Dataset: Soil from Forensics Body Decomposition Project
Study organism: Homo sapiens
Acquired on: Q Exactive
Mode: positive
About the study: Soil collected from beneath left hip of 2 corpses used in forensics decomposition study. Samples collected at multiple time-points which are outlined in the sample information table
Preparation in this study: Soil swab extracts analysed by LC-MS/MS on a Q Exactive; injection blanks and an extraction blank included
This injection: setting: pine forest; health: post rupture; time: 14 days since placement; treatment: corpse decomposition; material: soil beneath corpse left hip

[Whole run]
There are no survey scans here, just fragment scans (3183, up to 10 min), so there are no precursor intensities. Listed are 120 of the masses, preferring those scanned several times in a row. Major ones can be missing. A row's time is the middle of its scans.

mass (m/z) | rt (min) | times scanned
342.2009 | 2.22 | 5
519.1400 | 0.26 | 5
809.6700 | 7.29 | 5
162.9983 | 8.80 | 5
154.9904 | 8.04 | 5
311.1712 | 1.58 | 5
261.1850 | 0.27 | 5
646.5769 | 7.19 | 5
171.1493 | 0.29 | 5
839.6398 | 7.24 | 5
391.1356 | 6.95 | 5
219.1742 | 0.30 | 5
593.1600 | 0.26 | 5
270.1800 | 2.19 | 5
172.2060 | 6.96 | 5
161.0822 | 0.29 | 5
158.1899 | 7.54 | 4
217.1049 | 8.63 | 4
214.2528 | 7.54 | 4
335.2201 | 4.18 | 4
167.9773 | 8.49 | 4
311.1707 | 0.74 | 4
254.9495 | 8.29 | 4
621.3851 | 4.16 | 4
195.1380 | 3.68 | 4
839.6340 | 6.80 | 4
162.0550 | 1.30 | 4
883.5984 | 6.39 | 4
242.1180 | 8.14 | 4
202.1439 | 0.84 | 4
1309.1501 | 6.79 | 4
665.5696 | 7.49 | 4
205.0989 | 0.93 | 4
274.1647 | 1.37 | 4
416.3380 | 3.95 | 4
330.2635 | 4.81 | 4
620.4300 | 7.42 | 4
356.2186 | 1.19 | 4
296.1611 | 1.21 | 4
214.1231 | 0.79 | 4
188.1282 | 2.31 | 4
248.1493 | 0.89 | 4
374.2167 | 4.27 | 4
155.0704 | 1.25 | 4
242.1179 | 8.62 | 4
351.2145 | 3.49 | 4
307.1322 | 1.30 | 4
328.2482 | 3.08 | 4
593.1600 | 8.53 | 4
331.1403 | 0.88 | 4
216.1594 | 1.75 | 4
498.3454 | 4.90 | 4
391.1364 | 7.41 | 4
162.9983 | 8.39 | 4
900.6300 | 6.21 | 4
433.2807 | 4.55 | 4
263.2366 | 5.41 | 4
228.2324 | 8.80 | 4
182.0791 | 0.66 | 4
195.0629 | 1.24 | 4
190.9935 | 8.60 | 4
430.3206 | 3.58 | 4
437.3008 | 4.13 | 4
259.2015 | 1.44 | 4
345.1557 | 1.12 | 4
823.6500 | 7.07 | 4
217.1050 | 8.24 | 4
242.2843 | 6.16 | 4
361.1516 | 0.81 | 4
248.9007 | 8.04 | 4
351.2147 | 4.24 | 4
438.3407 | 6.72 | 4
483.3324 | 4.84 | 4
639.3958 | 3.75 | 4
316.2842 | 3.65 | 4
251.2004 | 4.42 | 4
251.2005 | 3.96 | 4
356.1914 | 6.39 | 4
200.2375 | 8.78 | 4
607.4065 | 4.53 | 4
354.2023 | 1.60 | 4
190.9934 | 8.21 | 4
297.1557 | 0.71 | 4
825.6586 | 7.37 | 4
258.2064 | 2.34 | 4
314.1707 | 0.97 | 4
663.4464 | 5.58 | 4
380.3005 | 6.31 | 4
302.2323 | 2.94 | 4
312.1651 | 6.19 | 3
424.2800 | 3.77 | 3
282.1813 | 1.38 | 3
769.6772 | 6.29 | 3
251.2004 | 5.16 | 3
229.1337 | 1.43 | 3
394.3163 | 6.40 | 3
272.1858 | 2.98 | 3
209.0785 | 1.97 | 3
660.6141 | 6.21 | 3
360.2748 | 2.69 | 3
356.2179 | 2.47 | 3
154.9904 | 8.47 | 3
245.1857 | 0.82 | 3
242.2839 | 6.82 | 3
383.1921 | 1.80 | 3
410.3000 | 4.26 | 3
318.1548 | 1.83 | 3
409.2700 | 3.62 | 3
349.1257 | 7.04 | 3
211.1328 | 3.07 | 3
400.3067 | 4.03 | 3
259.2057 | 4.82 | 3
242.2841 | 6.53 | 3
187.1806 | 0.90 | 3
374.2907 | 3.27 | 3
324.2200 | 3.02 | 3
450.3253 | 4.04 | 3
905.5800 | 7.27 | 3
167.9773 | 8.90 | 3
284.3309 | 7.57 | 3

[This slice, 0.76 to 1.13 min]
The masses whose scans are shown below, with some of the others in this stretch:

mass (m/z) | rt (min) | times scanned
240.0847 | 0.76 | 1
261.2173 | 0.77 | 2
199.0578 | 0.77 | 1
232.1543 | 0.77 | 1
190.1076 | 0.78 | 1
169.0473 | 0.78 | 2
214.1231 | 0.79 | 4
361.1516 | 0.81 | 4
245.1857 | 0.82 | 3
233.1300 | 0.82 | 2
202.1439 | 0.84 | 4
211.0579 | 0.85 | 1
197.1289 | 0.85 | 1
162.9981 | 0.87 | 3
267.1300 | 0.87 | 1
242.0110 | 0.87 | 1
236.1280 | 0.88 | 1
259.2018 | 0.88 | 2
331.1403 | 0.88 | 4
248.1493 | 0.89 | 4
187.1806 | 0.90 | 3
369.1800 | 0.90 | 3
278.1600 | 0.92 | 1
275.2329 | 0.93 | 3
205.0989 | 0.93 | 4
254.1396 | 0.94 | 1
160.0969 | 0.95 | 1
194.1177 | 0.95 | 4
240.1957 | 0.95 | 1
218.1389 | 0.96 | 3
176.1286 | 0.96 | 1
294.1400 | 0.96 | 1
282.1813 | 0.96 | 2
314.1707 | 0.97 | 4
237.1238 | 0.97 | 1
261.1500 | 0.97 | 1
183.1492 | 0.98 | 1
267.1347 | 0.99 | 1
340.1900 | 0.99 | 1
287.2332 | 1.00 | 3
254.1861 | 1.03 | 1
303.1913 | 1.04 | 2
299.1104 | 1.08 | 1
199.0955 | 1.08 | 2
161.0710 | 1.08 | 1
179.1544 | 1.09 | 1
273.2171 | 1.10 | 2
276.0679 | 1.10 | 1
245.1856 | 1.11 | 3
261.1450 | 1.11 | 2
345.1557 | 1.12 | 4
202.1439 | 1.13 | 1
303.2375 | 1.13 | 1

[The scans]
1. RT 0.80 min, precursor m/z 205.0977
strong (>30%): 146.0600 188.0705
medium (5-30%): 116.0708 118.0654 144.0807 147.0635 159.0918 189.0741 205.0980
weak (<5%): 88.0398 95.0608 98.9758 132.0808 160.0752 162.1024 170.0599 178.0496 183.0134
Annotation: C11H12N2O2, [M+H]+: Tryptophan or an isomer (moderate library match). NC(Cc1c[nH]c2ccccc12)C(=O)O Could also be O=C(O)CNCc1c[nH]c2ccccc12.
Peak assignments:
- 118.0654 = C8H8N+ (loss of C3H5NO2)
- 132.0808 = C9H10N+ (loss of C2H3NO2)
- 144.0807 = C10H10N+ (loss of CH3NO2)
- 146.0600 = C9H8NO+ (loss of C2H5NO)
- 159.0918 = C10H11N2+ (loss of CH2O2)
- 160.0752 = C10H10NO+ (loss of CH3NO)
- 170.0599 = C11H8NO+ (loss of H2O + NH3)
- 188.0705 = C11H10NO2+ (loss of NH3)
- 205.0980 = C11H13N2O2+ precursor

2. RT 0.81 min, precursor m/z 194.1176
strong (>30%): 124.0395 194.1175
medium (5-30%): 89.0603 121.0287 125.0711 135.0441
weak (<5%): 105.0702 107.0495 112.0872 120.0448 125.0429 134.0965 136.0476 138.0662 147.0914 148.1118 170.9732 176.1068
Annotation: Ion C11H16NO2+, likely [M+H]+ of C11H15NO2; structure open.
Peak assignments:
- 105.0702 = C8H9+ (loss of C3H7NO2)
- 107.0495 = C7H7O+ (loss of C4H9NO)
- 120.0448 = C7H6NO+ (loss of C4H10O)
- 121.0287 = C7H5O2+ (loss of C4H11N)
- 124.0395 = C6H6NO2+ (loss of C5H10)
- 134.0965 = C9H12N+ (loss of C2H4O2)
- 135.0441 = C8H7O2+ (loss of C3H9N)
- 148.1118 = C10H14N+ (loss of CH2O2)
- 176.1068 = C11H14NO+ (loss of H2O)
- 194.1175 = C11H16NO2+ precursor

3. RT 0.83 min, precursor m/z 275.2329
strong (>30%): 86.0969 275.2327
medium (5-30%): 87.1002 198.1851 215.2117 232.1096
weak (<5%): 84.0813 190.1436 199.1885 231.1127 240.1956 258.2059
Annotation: Ion C14H31N2O3+, likely [M+H]+ of C14H30N2O3; structure open.
Peak assignments:
- 86.0969 = C5H12N+
- 198.1851 = C12H24NO+ (loss of C2H7NO2)
- 215.2117 = C12H27N2O+ (loss of C2H4O2)
- 258.2059 = C14H28NO3+ (loss of NH3)
- 275.2327 = C14H31N2O3+ precursor

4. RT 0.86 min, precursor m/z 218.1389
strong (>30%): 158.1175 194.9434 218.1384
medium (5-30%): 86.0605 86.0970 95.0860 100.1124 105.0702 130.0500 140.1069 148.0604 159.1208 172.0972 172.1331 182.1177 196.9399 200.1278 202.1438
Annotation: Composition C10H20NO4+; not identified further.
Peak assignments:
- 86.0605 = C4H8NO+
- 86.0970 = C5H12N+
- 95.0860 = C7H11+
- 100.1124 = C6H14N+
- 105.0702 = C8H9+
- 130.0500 = C5H8NO3+ (loss of C5H12O)
- 140.1069 = C8H14NO+ (loss of C2H6O3)
- 148.0604 = C5H10NO4+ (loss of C5H10)
- 158.1175 = C8H16NO2+ (loss of C2H4O2)
- 172.0972 = C8H14NO3+ (loss of C2H6O)
- 172.1331 = C9H18NO2+ (loss of CH2O2)
- 182.1177 = C10H16NO2+ (loss of 2 H2O)
- 200.1278 = C10H18NO3+ (loss of H2O)
- 218.1384 = C10H20NO4+ precursor

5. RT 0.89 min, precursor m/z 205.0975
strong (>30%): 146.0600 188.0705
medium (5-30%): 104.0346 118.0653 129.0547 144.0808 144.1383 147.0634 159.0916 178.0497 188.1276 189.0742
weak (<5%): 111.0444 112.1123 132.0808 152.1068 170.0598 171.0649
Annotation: Likely Tryptophan, NC(Cc1c[nH]c2ccccc12)C(=O)O (C11H12N2O2, [M+H]+). Likely class: Indoles and derivatives.
Peak assignments:
- 118.0653 = C8H8N+ from *c1c[nH]c2ccccc12
- 132.0808 = C9H10N+ from *Cc1c[nH]c2ccccc12
- 144.0808 = C10H10N+ (loss of CH3NO2)
- 146.0600 = C9H8NO+ (loss of C2H5NO)
- 159.0916 = C10H11N2+ tryptophan immonium
- 188.0705 = C11H10NO2+ (loss of NH3)
Possible structures for C11H12N2O2 [M+H]+ (probability):
- Tryptophan, NC(Cc1c[nH]c2ccccc12)C(=O)O (0.82)
- something else (0.18)

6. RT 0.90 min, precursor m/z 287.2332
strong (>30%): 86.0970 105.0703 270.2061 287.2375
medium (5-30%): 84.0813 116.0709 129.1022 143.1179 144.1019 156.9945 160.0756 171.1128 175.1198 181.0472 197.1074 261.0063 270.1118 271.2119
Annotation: Ion C15H31N2O3+, likely [M+H]+ of C15H30N2O3; structure open.
Peak assignments:
- 84.0813 = C5H10N+
- 86.0970 = C5H12N+
- 105.0703 = C8H9+
- 116.0709 = C5H10NO2+
- 129.1022 = C6H13N2O+
- 143.1179 = C7H15N2O+
- 144.1019 = C7H14NO2+
- 171.1128 = C8H15N2O2+
- 270.2061 = C15H28NO3+ (loss of NH3)

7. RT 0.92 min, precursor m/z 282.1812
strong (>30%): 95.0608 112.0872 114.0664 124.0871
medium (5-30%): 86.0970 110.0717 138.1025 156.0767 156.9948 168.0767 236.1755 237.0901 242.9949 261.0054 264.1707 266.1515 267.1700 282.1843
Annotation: Ion C14H24N3O3+, likely [M+H]+ of C14H23N3O3; structure open.
Peak assignments:
- 86.0970 = C5H12N+
- 95.0608 = C5H7N2+
- 110.0717 = C5H8N3+
- 112.0872 = C5H10N3+
- 114.0664 = C4H8N3O+
- 124.0871 = C6H10N3+
- 138.1025 = C7H12N3+
- 156.0767 = C6H10N3O2+
- 168.0767 = C7H10N3O2+
- 236.1755 = C13H22N3O+ (loss of CH2O2)
- 264.1707 = C14H22N3O2+ (loss of H2O)
- 266.1515 = C13H20N3O3+ (loss of CH4)
- 282.1843 = C14H24N3O3+ precursor

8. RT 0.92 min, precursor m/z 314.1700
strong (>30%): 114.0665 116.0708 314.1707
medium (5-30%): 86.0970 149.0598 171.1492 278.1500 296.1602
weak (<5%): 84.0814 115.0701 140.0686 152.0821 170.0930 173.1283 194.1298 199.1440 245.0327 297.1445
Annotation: Ion formula probably C14H24N3O5+. The call may need more than this one scan.
Peak assignments:
- 86.0970 = C5H12N+
- 114.0665 = C4H8N3O+
- 149.0598 = C9H9O2+
- 171.1492 = C9H19N2O+
- 173.1283 = C8H17N2O2+
- 199.1440 = C10H19N2O2+
- 278.1500 = C14H20N3O3+ (loss of 2 H2O)
- 296.1602 = C14H22N3O4+ (loss of H2O)
- 314.1707 = C14H24N3O5+ precursor
Possible structures for C14H23N3O5 [M+H]+ (probability):
- Thr-Pro-Pro, CC(O)C(N)C(=O)N1CCCC1C(=O)N1CCCC1C(=O)O (0.45)
- something else (0.55)

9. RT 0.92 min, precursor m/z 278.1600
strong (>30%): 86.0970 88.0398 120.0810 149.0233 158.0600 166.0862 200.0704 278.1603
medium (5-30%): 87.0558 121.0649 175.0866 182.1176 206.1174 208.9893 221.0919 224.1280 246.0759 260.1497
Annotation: Precursor loses H2O to 260.1497, 3 H2O to 224.1280. Fragments with one fitting formula: 88.0398 C3H6NO2+, 87.0558 C3H7N2O+, 86.0970 C5H12N+. Often a marker: 86.0970 (leucine or isoleucine immonium); isomers are possible. No confident formula. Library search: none.

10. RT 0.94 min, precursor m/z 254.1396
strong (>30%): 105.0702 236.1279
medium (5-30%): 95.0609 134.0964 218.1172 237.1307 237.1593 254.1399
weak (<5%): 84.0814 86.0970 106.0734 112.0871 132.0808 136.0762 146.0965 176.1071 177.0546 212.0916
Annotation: Ion C13H20NO4+, likely [M+H]+ of C13H19NO4; structure open. Likely class: Benzene and substituted derivatives.
Peak assignments:
- 105.0702 = C8H9+
- 134.0964 = C9H12N+
- 218.1172 = C13H16NO2+ (loss of 2 H2O)
- 236.1279 = C13H18NO3+ (loss of H2O)
- 254.1399 = C13H20NO4+ precursor

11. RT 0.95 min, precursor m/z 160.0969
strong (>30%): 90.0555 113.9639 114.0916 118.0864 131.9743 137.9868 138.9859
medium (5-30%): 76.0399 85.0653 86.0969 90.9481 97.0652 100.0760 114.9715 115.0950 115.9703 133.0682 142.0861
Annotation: Composition C7H14NO3+; not identified further. Likely class: Carboxylic acids and derivatives.
Peak assignments:
- 76.0399 = C2H6NO2+ (loss of C5H8O)
- 85.0653 = C5H9O+ (loss of C2H5NO2)
- 86.0969 = C5H12N+ (loss of C2H2O3)
- 90.0555 = C3H8NO2+ (loss of C4H6O)
- 97.0652 = C6H9O+ (loss of CH5NO2)
- 100.0760 = C5H10NO+ (loss of C2H4O2)
- 114.0916 = C6H12NO+ (loss of CH2O2)
- 118.0864 = C5H12NO2+ (loss of C2H2O)
- 142.0861 = C7H12NO2+ (loss of H2O)

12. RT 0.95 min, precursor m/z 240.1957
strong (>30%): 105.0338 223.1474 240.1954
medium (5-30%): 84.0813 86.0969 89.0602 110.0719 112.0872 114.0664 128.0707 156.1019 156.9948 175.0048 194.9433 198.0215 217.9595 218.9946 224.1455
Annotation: Composition C14H26NO2+; not identified further.

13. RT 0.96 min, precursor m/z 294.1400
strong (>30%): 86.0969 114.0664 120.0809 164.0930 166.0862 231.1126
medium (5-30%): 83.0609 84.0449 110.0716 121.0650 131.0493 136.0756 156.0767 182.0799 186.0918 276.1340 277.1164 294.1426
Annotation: Fragments with one fitting formula: 156.0767 C6H10N3O2+, 114.0664 C4H8N3O+, 110.0716 C5H8N3+, 86.0969 C5H12N+, 84.0449 C4H6NO+, 83.0609 C4H7N2+. Often a marker: 110.0716 (histidine immonium), 86.0969 (leucine or isoleucine immonium), 84.0449 (glutamate or glutamine fragment); isomers are possible. No confident formula. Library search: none.

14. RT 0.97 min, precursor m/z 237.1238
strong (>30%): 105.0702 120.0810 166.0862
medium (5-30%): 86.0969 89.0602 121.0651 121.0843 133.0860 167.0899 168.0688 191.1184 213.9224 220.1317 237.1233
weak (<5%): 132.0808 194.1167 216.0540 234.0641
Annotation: Ion C12H17N2O3+, likely [M+H]+ of C12H16N2O3; structure open. Likely class: Carboxylic acids and derivatives.
Peak assignments:
- 86.0969 = C5H12N+
- 105.0702 = C8H9+
- 120.0810 = C8H10N+
- 121.0651 = C8H9O+
- 132.0808 = C9H10N+
- 166.0862 = C9H12NO2+ (loss of C3H5NO)
- 168.0688 = C11H8N2+•
- 191.1184 = C11H15N2O+ (loss of CH2O2)
- 237.1233 = C12H17N2O3+ precursor
Possible structures for C12H16N2O3 [M+H]+ (probability):
- 2-[[2-(methylamino)acetyl]amino]-3-phenylpropanoic acid, CNCC(=O)NC(Cc1ccccc1)C(=O)O (in silico) (0.19)
- beta-Ala-Phe, NCCC(=O)NC(Cc1ccccc1)C(=O)O (0.04)
- something else (0.77)

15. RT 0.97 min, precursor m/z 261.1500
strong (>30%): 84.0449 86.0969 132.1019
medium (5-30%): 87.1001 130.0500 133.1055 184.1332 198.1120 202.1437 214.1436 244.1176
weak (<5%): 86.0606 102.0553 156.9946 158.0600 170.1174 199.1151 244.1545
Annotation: Fragments with one fitting formula: 86.0969 C5H12N+, 84.0449 C4H6NO+. Often a marker: 86.0969 (leucine or isoleucine immonium), 84.0449 (glutamate or glutamine fragment); isomers are possible. No confident formula. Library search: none.

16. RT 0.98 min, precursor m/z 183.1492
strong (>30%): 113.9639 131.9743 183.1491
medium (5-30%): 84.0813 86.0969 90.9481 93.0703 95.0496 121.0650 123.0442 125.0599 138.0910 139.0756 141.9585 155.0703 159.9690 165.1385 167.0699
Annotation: Ion formula probably C10H19N2O+. The call may need more than this one scan. Some main peaks are unassigned, so the spectrum may be mixed.

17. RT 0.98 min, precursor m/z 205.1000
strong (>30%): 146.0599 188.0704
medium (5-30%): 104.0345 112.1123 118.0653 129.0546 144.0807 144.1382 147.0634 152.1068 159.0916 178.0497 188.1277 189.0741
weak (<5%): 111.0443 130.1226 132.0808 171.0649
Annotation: Ion C11H13N2O2+, likely [M+H]+ of C11H12N2O2; structure open.
Peak assignments:
- 111.0443 = C6H7O2+ (loss of C5H6N2)
- 118.0653 = C8H8N+ (loss of C3H5NO2)
- 132.0808 = C9H10N+ (loss of C2H3NO2)
- 144.0807 = C10H10N+ (loss of CH3NO2)
- 146.0599 = C9H8NO+ (loss of C2H5NO)
- 159.0916 = C10H11N2+ (loss of CH2O2)
- 188.0704 = C11H10NO2+ (loss of NH3)

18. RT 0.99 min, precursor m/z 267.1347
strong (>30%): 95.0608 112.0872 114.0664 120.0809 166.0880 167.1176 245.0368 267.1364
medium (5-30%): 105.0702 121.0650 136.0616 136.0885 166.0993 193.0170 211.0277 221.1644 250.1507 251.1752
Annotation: Fragments with one fitting formula: 121.0650 C8H9O+, 120.0809 C8H10N+, 114.0664 C4H8N3O+, 112.0872 C5H10N3+, 105.0702 C8H9+, 95.0608 C5H7N2+. Often a marker: 120.0809 (phenylalanine immonium); isomers are possible. No confident formula. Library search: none.

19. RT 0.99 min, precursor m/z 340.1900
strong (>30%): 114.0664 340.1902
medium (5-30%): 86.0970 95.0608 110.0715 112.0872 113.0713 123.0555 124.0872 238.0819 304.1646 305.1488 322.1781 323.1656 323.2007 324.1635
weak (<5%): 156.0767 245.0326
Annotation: Fragments with one fitting formula: 124.0872 C6H10N3+, 123.0555 C6H7N2O+, 114.0664 C4H8N3O+, 113.0713 C5H9N2O+, 112.0872 C5H10N3+, 110.0715 C5H8N3+, 95.0608 C5H7N2+, 86.0970 C5H12N+. Candidate ion formulas, none certain: C13H30N3O5S+, score 0.15. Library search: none.

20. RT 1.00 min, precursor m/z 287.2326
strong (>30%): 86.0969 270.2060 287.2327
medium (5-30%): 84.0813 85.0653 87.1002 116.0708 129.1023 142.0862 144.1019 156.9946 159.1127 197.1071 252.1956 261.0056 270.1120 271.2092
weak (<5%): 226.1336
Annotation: Ion C15H31N2O3+, likely [M+H]+ of C15H30N2O3; structure open.
Peak assignments:
- 84.0813 = C5H10N+
- 85.0653 = C5H9O+
- 86.0969 = C5H12N+
- 116.0708 = C5H10NO2+
- 129.1023 = C6H13N2O+
- 142.0862 = C7H12NO2+
- 144.1019 = C7H14NO2+
- 159.1127 = C7H15N2O2+
- 252.1956 = C15H26NO2+ (loss of H2O + NH3)
- 270.2060 = C15H28NO3+ (loss of NH3)
- 287.2327 = C15H31N2O3+ precursor

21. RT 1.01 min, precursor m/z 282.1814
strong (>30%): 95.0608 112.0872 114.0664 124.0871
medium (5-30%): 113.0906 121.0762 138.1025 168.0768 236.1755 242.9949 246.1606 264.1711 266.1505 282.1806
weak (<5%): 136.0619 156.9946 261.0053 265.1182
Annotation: [M+H]+ of C14H23N3O3; a weak lead is 3-(1H-imidazol-5-yl)-2-(octanoylamino)propanoic acid, CCCCCCCC(=O)NC(Cc1cnc[nH]1)C(=O)O or something close to it.
Peak assignments:
- 95.0608 = C5H7N2+
- 112.0872 = C5H10N3+
- 114.0664 = C4H8N3O+
- 121.0762 = C7H9N2+
- 124.0871 = C6H10N3+
- 138.1025 = C7H12N3+
- 168.0768 = C7H10N3O2+
- 236.1755 = C13H22N3O+ (loss of CH2O2)
- 246.1606 = C14H20N3O+ (loss of 2 H2O)
- 264.1711 = C14H22N3O2+ (loss of H2O)
- 266.1505 = C13H20N3O3+ (loss of CH4)
- 282.1806 = C14H24N3O3+ precursor

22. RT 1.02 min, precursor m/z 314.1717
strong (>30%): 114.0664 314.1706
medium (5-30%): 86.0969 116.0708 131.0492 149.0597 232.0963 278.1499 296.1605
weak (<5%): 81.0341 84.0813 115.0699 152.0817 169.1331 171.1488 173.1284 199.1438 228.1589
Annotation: Ion formula probably C14H24N3O5+. The call may need more than this one scan.
Peak assignments:
- 84.0813 = C5H10N+
- 86.0969 = C5H12N+
- 114.0664 = C4H8N3O+
- 116.0708 = C5H10NO2+
- 131.0492 = C9H7O+
- 149.0597 = C9H9O2+
- 171.1488 = C9H19N2O+
- 173.1284 = C8H17N2O2+
- 232.0963 = C13H14NO3+
- 278.1499 = C14H20N3O3+ (loss of 2 H2O)
- 296.1605 = C14H22N3O4+ (loss of H2O)
- 314.1706 = C14H24N3O5+ precursor
Possible structures for C14H23N3O5 [M+H]+ (probability):
- Thr-Pro-Pro, CC(O)C(N)C(=O)N1CCCC1C(=O)N1CCCC1C(=O)O (0.45)
- something else (0.55)

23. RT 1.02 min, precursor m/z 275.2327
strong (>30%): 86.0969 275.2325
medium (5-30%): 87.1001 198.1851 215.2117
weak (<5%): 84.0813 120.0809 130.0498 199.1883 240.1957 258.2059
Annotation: Ion C14H31N2O3+, likely [M+H]+ of C14H30N2O3; structure open.
Peak assignments:
- 84.0813 = C5H10N+
- 86.0969 = C5H12N+
- 198.1851 = C12H24NO+ (loss of C2H7NO2)
- 215.2117 = C12H27N2O+ (loss of C2H4O2)
- 275.2325 = C14H31N2O3+ precursor

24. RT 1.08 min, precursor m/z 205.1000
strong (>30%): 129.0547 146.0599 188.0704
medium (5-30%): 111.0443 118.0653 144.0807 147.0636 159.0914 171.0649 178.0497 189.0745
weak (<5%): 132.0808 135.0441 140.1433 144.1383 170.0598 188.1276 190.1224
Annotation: Ion C11H13N2O2+, likely [M+H]+ of C11H12N2O2; structure open.
Peak assignments:
- 111.0443 = C6H7O2+ (loss of C5H6N2)
- 118.0653 = C8H8N+ (loss of C3H5NO2)
- 144.0807 = C10H10N+ (loss of CH3NO2)
- 146.0599 = C9H8NO+ (loss of C2H5NO)
- 159.0914 = C10H11N2+ (loss of CH2O2)
- 188.0704 = C11H10NO2+ (loss of NH3)

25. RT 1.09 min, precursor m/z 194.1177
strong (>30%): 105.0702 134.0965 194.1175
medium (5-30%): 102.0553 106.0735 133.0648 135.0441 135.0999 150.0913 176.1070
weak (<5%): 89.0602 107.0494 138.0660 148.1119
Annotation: Ion C11H16NO2+, likely [M+H]+ of C11H15NO2; structure open.
Peak assignments:
- 102.0553 = C4H8NO2+ (loss of C7H8)
- 105.0702 = C8H9+ (loss of C3H7NO2)
- 133.0648 = C9H9O+ (loss of C2H7NO)
- 134.0965 = C9H12N+ (loss of C2H4O2)
- 135.0441 = C8H7O2+ (loss of C3H9N)
- 150.0913 = C9H12NO+ (loss of C2H4O)
- 176.1070 = C11H14NO+ (loss of H2O)
- 194.1175 = C11H16NO2+ precursor
Possible structures for C11H15NO2 [M+H]+ (probability):
- 3-(2-phenylethylamino)propanoic acid, O=C(O)CCNCCc1ccccc1 (0.34)
- something else (0.66)

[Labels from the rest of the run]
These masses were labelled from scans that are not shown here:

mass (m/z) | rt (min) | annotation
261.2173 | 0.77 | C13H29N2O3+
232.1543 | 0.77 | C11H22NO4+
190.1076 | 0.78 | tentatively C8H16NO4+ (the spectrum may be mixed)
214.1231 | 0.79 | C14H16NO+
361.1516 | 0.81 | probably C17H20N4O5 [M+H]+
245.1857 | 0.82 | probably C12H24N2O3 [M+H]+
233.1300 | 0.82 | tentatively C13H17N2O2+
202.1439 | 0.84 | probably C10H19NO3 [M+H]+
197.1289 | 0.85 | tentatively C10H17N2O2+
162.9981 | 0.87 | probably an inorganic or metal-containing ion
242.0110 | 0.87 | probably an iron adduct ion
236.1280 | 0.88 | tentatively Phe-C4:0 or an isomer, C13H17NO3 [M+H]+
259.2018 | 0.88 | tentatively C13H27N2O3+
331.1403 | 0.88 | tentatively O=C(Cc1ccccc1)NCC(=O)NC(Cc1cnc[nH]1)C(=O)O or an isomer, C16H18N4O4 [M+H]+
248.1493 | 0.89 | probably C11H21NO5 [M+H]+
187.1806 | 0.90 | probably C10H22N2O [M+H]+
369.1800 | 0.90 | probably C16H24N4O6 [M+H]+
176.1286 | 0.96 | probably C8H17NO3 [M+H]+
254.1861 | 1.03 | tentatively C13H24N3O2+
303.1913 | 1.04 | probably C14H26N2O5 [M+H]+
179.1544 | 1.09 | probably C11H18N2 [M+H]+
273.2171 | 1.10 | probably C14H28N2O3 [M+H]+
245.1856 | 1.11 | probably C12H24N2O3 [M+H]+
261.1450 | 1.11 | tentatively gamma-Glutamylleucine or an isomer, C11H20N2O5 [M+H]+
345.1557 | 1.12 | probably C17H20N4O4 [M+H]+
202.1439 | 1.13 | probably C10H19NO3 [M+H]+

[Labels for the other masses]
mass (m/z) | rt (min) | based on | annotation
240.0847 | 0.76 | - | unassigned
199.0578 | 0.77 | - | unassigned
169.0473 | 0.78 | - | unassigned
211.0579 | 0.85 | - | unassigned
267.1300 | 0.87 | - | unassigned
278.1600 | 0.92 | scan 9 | unassigned
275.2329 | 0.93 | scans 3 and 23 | probably C14H30N2O3 [M+H]+
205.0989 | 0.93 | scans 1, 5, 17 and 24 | likely Tryptophan, C11H12N2O2 [M+H]+
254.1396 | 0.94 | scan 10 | probably C13H19NO4 [M+H]+
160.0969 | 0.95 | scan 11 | C7H14NO3+
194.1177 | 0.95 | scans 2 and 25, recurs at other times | probably C11H15NO2 [M+H]+ (perhaps background, or a peak's tail)
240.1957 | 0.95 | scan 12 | probably C14H26NO2+
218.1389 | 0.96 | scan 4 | C10H20NO4+
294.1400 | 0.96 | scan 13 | unassigned
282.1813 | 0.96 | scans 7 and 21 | tentatively 3-(1H-imidazol-5-yl)-2-(octanoylamino)propanoic acid or an isomer, C14H23N3O3 [M+H]+
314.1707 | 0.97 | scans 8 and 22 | tentatively C14H24N3O5+
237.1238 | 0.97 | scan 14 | probably C12H16N2O3 [M+H]+
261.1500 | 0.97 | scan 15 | unassigned
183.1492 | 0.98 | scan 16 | tentatively C10H19N2O+ (the spectrum may be mixed)
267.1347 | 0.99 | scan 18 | unassigned
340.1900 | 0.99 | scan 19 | unassigned
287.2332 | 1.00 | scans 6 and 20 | probably C15H30N2O3 [M+H]+
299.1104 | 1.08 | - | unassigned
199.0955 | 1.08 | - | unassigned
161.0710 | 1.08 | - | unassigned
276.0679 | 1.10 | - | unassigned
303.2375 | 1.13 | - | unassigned